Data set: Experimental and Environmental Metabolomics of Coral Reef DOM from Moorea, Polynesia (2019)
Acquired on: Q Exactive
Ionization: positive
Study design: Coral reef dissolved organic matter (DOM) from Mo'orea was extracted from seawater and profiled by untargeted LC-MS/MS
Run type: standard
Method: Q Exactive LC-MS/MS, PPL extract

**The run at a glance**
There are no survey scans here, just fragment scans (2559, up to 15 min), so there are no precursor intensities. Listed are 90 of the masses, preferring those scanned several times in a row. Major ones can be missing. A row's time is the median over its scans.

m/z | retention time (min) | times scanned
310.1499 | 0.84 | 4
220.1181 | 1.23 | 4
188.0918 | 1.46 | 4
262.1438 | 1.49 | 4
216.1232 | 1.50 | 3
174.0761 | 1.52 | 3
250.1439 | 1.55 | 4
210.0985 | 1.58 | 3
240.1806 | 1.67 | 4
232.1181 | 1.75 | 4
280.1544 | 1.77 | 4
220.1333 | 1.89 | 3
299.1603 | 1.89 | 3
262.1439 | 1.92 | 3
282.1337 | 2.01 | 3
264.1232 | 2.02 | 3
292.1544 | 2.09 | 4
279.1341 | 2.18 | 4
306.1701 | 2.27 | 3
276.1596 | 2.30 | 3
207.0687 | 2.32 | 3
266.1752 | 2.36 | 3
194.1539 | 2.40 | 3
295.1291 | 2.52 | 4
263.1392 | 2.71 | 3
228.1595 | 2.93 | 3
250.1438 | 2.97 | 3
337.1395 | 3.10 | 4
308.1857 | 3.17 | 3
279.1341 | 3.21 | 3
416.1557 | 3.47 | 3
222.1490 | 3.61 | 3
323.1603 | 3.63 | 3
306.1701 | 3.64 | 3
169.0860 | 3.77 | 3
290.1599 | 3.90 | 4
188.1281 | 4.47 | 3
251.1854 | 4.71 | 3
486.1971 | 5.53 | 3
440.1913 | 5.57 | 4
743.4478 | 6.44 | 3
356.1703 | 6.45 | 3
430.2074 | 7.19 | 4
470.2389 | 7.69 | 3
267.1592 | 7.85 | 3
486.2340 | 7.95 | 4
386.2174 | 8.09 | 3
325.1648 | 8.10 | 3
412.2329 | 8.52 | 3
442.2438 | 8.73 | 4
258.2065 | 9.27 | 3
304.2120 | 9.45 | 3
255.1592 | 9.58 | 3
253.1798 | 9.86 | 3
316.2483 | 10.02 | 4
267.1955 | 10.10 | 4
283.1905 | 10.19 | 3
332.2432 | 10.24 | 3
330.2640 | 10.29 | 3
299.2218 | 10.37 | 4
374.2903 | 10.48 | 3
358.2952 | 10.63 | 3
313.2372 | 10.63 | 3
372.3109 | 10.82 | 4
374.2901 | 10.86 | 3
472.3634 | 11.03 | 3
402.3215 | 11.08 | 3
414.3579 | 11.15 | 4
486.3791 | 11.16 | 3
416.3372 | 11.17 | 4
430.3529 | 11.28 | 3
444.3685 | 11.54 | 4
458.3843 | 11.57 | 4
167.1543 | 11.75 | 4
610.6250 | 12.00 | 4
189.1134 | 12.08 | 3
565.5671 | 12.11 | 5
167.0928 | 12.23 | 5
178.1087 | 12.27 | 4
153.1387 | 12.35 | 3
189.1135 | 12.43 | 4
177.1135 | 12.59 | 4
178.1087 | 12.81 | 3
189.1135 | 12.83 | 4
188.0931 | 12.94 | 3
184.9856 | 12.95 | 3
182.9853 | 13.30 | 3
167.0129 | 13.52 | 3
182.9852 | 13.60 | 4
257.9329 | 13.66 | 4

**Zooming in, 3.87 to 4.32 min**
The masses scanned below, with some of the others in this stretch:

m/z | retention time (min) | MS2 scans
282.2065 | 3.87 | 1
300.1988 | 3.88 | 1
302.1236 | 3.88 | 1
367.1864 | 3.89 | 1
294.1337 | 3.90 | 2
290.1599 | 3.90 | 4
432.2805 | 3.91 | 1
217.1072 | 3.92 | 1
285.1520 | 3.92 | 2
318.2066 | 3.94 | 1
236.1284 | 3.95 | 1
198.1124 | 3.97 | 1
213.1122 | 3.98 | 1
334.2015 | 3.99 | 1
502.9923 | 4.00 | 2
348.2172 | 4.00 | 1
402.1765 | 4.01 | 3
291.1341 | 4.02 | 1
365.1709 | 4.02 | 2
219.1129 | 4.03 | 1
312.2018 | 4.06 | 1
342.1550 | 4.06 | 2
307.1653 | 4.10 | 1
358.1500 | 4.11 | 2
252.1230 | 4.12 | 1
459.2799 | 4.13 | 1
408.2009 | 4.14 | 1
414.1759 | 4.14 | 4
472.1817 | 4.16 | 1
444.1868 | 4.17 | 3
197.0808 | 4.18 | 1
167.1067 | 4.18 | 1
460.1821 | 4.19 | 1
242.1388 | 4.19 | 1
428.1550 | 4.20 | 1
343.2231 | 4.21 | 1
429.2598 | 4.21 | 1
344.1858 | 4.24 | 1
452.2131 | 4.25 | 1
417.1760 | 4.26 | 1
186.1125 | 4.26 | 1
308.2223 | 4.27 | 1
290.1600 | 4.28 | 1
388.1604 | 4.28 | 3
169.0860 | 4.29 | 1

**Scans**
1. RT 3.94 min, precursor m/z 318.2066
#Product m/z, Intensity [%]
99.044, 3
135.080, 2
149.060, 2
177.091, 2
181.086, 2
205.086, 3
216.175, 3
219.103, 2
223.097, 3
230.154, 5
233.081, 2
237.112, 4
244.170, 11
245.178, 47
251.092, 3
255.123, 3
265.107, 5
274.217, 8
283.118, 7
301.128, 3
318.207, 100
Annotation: Ion formula C19H28NO3+; adduct and structure open.
Peak assignments:
318.207 = C19H28NO3+ precursor
274.217 = C18H28NO+
245.178 = C16H23NO+•
244.170 = C16H22NO+
230.154 = C15H20NO+
216.175 = C15H22N+
205.086 = C12H13O3+
181.086 = C10H13O3+
177.091 = C11H13O2+
149.060 = C9H9O2+
135.080 = C9H11O+
99.044 = C5H7O2+

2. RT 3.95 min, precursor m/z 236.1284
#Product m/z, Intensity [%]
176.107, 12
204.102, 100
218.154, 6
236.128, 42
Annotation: Likely formula C13H17NO3 ([M+H]+, ion C13H18NO3+).
Peak assignments:
236.128 = C13H18NO3+ precursor
204.102 = C12H14NO2+
176.107 = C11H14NO+

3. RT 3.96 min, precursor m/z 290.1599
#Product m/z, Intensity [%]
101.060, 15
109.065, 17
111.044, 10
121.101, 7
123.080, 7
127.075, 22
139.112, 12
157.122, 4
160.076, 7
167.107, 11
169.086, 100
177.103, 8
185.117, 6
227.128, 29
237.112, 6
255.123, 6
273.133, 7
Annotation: Ion formula C13H24NO6+; adduct and structure open.
Peak assignments:
273.133 = C13H21O6+
255.123 = C13H19O5+
237.112 = C13H17O4+
227.128 = C12H19O4+
185.117 = C10H17O3+
169.086 = C9H13O3+
167.107 = C10H15O2+
160.076 = C10H10NO+
157.122 = C9H17O2+
139.112 = C9H15O+
127.075 = C7H11O2+
123.080 = C8H11O+
121.101 = C9H13+
111.044 = C6H7O2+
109.065 = C7H9O+
101.060 = C5H9O2+

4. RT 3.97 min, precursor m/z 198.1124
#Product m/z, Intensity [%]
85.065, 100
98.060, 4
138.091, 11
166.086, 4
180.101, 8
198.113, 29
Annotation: Ion formula C10H16NO3+; adduct and structure open.
Peak assignments:
198.113 = C10H16NO3+ precursor
180.101 = C10H14NO2+
166.086 = C9H12NO2+
138.091 = C8H12NO+
98.060 = C5H8NO+
85.065 = C5H9O+

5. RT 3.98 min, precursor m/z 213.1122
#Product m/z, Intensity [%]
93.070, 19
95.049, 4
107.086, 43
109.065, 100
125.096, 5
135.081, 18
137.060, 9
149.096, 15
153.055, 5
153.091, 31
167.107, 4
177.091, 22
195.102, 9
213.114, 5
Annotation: Ion formula C11H17O4+; adduct and structure open.
Peak assignments:
213.114 = C11H17O4+ precursor
195.102 = C11H15O3+
177.091 = C11H13O2+
167.107 = C10H15O2+
153.091 = C9H13O2+
153.055 = C8H9O3+
149.096 = C10H13O+
137.060 = C8H9O2+
135.081 = C9H11O+
125.096 = C8H13O+
109.065 = C7H9O+
107.086 = C8H11+
95.049 = C6H7O+
93.070 = C7H9+

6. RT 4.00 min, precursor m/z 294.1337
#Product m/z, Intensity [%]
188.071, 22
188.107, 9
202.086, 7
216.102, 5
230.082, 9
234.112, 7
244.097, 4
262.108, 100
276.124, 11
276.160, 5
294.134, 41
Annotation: Likely formula C15H19NO5 ([M+H]+, ion C15H20NO5+).
Peak assignments:
294.134 = C15H20NO5+ precursor
276.124 = C15H18NO4+
262.108 = C14H16NO4+
244.097 = C14H14NO3+
234.112 = C13H16NO3+
230.082 = C13H12NO3+
216.102 = C13H14NO2+
202.086 = C12H12NO2+
188.107 = C12H14NO+
188.071 = C11H10NO2+

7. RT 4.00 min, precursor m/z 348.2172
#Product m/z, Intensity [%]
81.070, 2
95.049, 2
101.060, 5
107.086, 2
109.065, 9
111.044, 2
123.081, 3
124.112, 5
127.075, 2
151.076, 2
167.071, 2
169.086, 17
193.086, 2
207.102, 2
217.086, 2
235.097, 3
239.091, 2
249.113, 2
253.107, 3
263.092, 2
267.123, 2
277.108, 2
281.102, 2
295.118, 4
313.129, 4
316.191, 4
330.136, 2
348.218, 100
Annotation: Best ion formula, uncertain: C20H30NO4+.
Peak assignments:
348.218 = C20H30NO4+ precursor
316.191 = C19H26NO3+
249.113 = C14H17O4+
235.097 = C13H15O4+
217.086 = C13H13O3+
207.102 = C12H15O3+
193.086 = C11H13O3+
169.086 = C9H13O3+
167.071 = C9H11O3+
151.076 = C9H11O2+
127.075 = C7H11O2+
124.112 = C8H14N+
123.081 = C8H11O+
111.044 = C6H7O2+
109.065 = C7H9O+
107.086 = C8H11+
101.060 = C5H9O2+
95.049 = C6H7O+
81.070 = C6H9+

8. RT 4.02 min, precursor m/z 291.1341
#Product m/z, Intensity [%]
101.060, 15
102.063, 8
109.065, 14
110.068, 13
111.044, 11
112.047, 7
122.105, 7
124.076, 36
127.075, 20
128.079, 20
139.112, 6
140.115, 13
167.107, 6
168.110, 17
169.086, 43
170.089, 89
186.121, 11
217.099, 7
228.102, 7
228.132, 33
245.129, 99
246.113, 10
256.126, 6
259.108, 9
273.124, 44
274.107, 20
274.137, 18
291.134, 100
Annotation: Ion formula C15H19N2O4+; adduct and structure open.
Peak assignments:
291.134 = C15H19N2O4+ precursor
274.107 = C15H16NO4+
273.124 = C15H17N2O3+
259.108 = C14H15N2O3+
246.113 = C14H16NO3+
245.129 = C14H17N2O2+
228.102 = C14H14NO2+
169.086 = C9H13O3+
167.107 = C10H15O2+
139.112 = C9H15O+
127.075 = C7H11O2+
124.076 = C7H10NO+
111.044 = C6H7O2+
109.065 = C7H9O+
101.060 = C5H9O2+

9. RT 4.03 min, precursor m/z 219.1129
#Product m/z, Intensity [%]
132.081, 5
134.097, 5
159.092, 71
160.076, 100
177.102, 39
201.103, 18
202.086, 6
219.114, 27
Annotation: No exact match. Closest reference: C5:0 Serotonin, CCCCC(=O)NCCc1c[nH]c2ccc(O)cc12 ([M+H]+ 261.1598), shifted by -42.0470 (-C3H6). Likely C12H14N2O2, observed as [M+H]+. The formula is firmer than the structure.
Peak assignments:
219.114 = C12H15N2O2+ precursor
202.086 = C12H12NO2+
201.103 = C12H13N2O+
177.102 = C10H13N2O+
160.076 = C10H10NO+
159.092 = C10H11N2+
132.081 = C9H10N+

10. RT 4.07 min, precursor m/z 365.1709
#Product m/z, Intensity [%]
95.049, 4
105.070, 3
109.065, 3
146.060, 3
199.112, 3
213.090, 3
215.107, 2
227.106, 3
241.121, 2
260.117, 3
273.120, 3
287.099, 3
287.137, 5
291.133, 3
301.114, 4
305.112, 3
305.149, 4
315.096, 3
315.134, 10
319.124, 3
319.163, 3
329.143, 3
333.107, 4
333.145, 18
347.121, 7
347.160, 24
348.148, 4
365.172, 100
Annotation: Ion formula C18H25N2O6+; adduct and structure open.
Peak assignments:
365.172 = C18H25N2O6+ precursor
347.160 = C18H23N2O5+
333.145 = C17H21N2O5+
315.134 = C17H19N2O4+
305.149 = C16H21N2O4+
291.133 = C15H19N2O4+
287.137 = C13H21NO6+•
273.120 = C12H19NO6+•
227.106 = C15H15O2+
215.107 = C14H15O2+
199.112 = C14H15O+
146.060 = C9H8NO+
109.065 = C7H9O+
105.070 = C8H9+
95.049 = C6H7O+

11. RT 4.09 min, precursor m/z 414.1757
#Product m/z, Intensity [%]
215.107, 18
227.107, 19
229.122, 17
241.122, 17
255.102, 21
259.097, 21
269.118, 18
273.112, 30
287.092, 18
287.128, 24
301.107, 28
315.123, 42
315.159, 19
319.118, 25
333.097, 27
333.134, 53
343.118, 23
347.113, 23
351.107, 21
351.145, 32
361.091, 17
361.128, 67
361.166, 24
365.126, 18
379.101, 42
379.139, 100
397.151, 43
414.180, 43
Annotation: Likely formula C19H24O9 ([M+NH4]+, ion C19H28NO9+).
Peak assignments:
414.180 = C19H28NO9+ precursor
379.139 = C19H23O8+
361.128 = C19H21O7+
351.145 = C18H23O7+
351.107 = C17H19O8+
347.113 = C18H19O7+
343.118 = C19H19O6+
333.134 = C18H21O6+
333.097 = C17H17O7+
319.118 = C17H19O6+
315.123 = C18H19O5+
301.107 = C17H17O5+
287.128 = C17H19O4+
287.092 = C16H15O5+
273.112 = C16H17O4+
269.118 = C17H17O3+
255.102 = C16H15O3+
241.122 = C16H17O2+
229.122 = C15H17O2+
227.107 = C15H15O2+
215.107 = C14H15O2+

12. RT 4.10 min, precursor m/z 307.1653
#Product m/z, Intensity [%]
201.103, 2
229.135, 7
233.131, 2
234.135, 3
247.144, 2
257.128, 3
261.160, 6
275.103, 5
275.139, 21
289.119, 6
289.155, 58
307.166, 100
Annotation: Likely formula C16H22N2O4 ([M+H]+, ion C16H23N2O4+).
Peak assignments:
307.166 = C16H23N2O4+ precursor
289.155 = C16H21N2O3+
275.139 = C15H19N2O3+
261.160 = C15H21N2O2+
257.128 = C15H17N2O2+
247.144 = C14H19N2O2+
201.103 = C12H13N2O+

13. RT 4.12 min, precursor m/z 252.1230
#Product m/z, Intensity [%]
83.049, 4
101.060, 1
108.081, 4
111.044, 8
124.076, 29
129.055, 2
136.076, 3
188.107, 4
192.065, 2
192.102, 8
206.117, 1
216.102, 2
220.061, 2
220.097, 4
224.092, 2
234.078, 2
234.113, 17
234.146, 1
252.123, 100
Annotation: Ion formula C13H18NO4+; adduct and structure open.
Peak assignments:
252.123 = C13H18NO4+ precursor
234.113 = C13H16NO3+
224.092 = C11H14NO4+
220.097 = C12H14NO3+
216.102 = C13H14NO2+
206.117 = C12H16NO2+
192.102 = C11H14NO2+
192.065 = C10H10NO3+
188.107 = C12H14NO+
136.076 = C8H10NO+
129.055 = C6H9O3+
124.076 = C7H10NO+
111.044 = C6H7O2+
108.081 = C7H10N+
101.060 = C5H9O2+
83.049 = C5H7O+

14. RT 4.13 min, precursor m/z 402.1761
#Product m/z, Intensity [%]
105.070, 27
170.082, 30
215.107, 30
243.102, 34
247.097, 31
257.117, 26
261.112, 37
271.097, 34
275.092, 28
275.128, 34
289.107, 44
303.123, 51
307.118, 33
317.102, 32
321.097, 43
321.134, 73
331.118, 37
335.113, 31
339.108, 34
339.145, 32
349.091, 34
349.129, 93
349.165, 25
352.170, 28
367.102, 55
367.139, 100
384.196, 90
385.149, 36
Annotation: Ion formula C18H28NO9+; adduct and structure open.
Peak assignments:
385.149 = C18H25O9+
367.139 = C18H23O8+
349.129 = C18H21O7+
339.145 = C17H23O7+
339.108 = C16H19O8+
335.113 = C17H19O7+
331.118 = C18H19O6+
321.134 = C17H21O6+
321.097 = C16H17O7+
317.102 = C17H17O6+
307.118 = C16H19O6+
303.123 = C17H19O5+
289.107 = C16H17O5+
275.128 = C16H19O4+
275.092 = C15H15O5+
271.097 = C16H15O4+
261.112 = C15H17O4+
257.117 = C16H17O3+
243.102 = C15H15O3+
215.107 = C14H15O2+
170.082 = C8H12NO3+
105.070 = C8H9+

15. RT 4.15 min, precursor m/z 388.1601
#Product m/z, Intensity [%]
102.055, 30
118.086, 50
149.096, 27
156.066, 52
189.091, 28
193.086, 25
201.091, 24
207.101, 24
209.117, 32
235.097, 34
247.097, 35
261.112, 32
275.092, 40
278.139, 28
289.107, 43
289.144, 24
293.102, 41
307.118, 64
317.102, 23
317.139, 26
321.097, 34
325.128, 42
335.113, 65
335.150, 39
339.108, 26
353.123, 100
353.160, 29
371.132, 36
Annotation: Ion formula C17H26NO9+; adduct and structure open. Class: Prenol lipids.
Peak assignments:
353.123 = C17H21O8+
339.108 = C16H19O8+
335.113 = C17H19O7+
325.128 = C16H21O7+
321.097 = C16H17O7+
317.102 = C17H17O6+
307.118 = C16H19O6+
293.102 = C15H17O6+
289.107 = C16H17O5+
278.139 = C15H20NO4+
275.092 = C15H15O5+
261.112 = C15H17O4+
247.097 = C14H15O4+
235.097 = C13H15O4+
209.117 = C12H17O3+
207.101 = C12H15O3+
201.091 = C13H13O2+
193.086 = C11H13O3+
189.091 = C12H13O2+
156.066 = C7H10NO3+
149.096 = C10H13O+

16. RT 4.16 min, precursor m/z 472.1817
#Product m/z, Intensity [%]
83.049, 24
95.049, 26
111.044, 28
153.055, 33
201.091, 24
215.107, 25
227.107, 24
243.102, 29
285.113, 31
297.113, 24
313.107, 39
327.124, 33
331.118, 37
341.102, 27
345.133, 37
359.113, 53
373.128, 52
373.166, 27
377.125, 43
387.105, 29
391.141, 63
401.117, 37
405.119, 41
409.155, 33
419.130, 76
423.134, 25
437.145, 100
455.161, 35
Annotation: Ion formula C21H30NO11+; adduct and structure open.
Peak assignments:
437.145 = C21H25O10+
405.119 = C20H21O9+
373.128 = C20H21O7+
359.113 = C19H19O7+
345.133 = C19H21O6+
341.102 = C19H17O6+
331.118 = C18H19O6+
327.124 = C19H19O5+
313.107 = C18H17O5+
297.113 = C18H17O4+
243.102 = C15H15O3+
227.107 = C15H15O2+
215.107 = C14H15O2+
201.091 = C13H13O2+
153.055 = C8H9O3+
111.044 = C6H7O2+
95.049 = C6H7O+
83.049 = C5H7O+

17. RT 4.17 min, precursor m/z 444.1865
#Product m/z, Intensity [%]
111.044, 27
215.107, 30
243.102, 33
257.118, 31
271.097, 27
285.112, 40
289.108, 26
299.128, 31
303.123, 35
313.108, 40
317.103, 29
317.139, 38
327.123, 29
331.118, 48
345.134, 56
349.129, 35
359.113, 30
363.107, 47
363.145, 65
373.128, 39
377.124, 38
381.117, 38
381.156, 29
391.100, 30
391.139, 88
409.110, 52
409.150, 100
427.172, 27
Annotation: Likely formula C20H26O10 ([M+NH4]+, ion C20H30NO10+).
Peak assignments:
409.150 = C20H25O9+
391.139 = C20H23O8+
381.156 = C19H25O8+
381.117 = C18H21O9+
377.124 = C19H21O8+
373.128 = C20H21O7+
363.145 = C19H23O7+
363.107 = C18H19O8+
359.113 = C19H19O7+
349.129 = C18H21O7+
345.134 = C19H21O6+
331.118 = C18H19O6+
327.123 = C19H19O5+
317.139 = C18H21O5+
317.103 = C17H17O6+
313.108 = C18H17O5+
303.123 = C17H19O5+
299.128 = C18H19O4+
285.112 = C17H17O4+
243.102 = C15H15O3+
215.107 = C14H15O2+
111.044 = C6H7O2+

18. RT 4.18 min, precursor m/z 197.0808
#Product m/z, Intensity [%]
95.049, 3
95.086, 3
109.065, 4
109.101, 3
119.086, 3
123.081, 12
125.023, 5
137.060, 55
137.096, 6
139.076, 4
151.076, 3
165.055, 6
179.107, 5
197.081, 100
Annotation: Ion formula C10H13O4+; adduct and structure open.
Peak assignments:
197.081 = C10H13O4+ precursor
165.055 = C9H9O3+
151.076 = C9H11O2+
139.076 = C8H11O2+
137.060 = C8H9O2+
125.023 = C6H5O3+
123.081 = C8H11O+
119.086 = C9H11+
109.101 = C8H13+
109.065 = C7H9O+
95.086 = C7H11+
95.049 = C6H7O+

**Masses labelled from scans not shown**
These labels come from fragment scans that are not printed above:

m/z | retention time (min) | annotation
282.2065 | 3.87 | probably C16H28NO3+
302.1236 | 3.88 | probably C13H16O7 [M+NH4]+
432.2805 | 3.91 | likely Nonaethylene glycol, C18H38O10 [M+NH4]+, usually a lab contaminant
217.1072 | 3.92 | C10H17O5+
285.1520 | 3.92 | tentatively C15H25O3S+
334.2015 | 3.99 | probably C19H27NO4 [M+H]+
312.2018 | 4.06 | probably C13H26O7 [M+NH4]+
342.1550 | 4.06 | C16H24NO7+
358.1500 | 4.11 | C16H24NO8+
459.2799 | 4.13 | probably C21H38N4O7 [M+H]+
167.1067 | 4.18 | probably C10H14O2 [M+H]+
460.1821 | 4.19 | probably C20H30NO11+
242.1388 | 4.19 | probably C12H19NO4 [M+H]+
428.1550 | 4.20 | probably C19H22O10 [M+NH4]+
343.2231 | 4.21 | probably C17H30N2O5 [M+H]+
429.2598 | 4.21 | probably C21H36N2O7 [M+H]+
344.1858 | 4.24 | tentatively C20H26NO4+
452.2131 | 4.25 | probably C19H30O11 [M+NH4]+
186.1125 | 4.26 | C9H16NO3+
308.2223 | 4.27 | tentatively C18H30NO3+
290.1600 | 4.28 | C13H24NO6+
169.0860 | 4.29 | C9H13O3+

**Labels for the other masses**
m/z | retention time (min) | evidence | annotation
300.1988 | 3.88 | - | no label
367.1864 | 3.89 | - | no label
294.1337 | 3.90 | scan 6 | probably C15H19NO5 [M+H]+
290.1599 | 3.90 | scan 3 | C13H24NO6+
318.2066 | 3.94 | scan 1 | C19H28NO3+
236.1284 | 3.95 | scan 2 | probably C13H17NO3 [M+H]+
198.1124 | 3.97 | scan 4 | C10H16NO3+
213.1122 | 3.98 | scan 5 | C11H17O4+
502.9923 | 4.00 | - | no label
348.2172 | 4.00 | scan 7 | tentatively C20H30NO4+
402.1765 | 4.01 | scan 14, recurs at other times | C18H28NO9+ (perhaps background, or a peak's tail)
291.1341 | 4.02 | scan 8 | C15H19N2O4+
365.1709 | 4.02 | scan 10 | C18H25N2O6+
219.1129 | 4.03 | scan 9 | probably C12H14N2O2 [M+H]+
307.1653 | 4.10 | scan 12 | probably C16H22N2O4 [M+H]+
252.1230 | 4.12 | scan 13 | C13H18NO4+
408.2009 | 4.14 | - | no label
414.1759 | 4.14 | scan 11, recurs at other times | probably C19H24O9 [M+NH4]+ (perhaps background, or a peak's tail)
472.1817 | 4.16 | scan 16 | C21H30NO11+
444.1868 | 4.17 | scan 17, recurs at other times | probably C20H26O10 [M+NH4]+ (perhaps background, or a peak's tail)
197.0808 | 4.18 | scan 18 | C10H13O4+
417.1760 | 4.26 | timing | probably [M+H-H2O]+ of the molecule that gives 452.2131 (C19H30O11)
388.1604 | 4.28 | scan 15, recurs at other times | C17H26NO9+ (perhaps background, or a peak's tail)

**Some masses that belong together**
- At 4.25 min, 2 masses probably come from one molecule, C19H30O11: 452.2131 [M+NH4]+ and 417.1760 [M+H-H2O]+.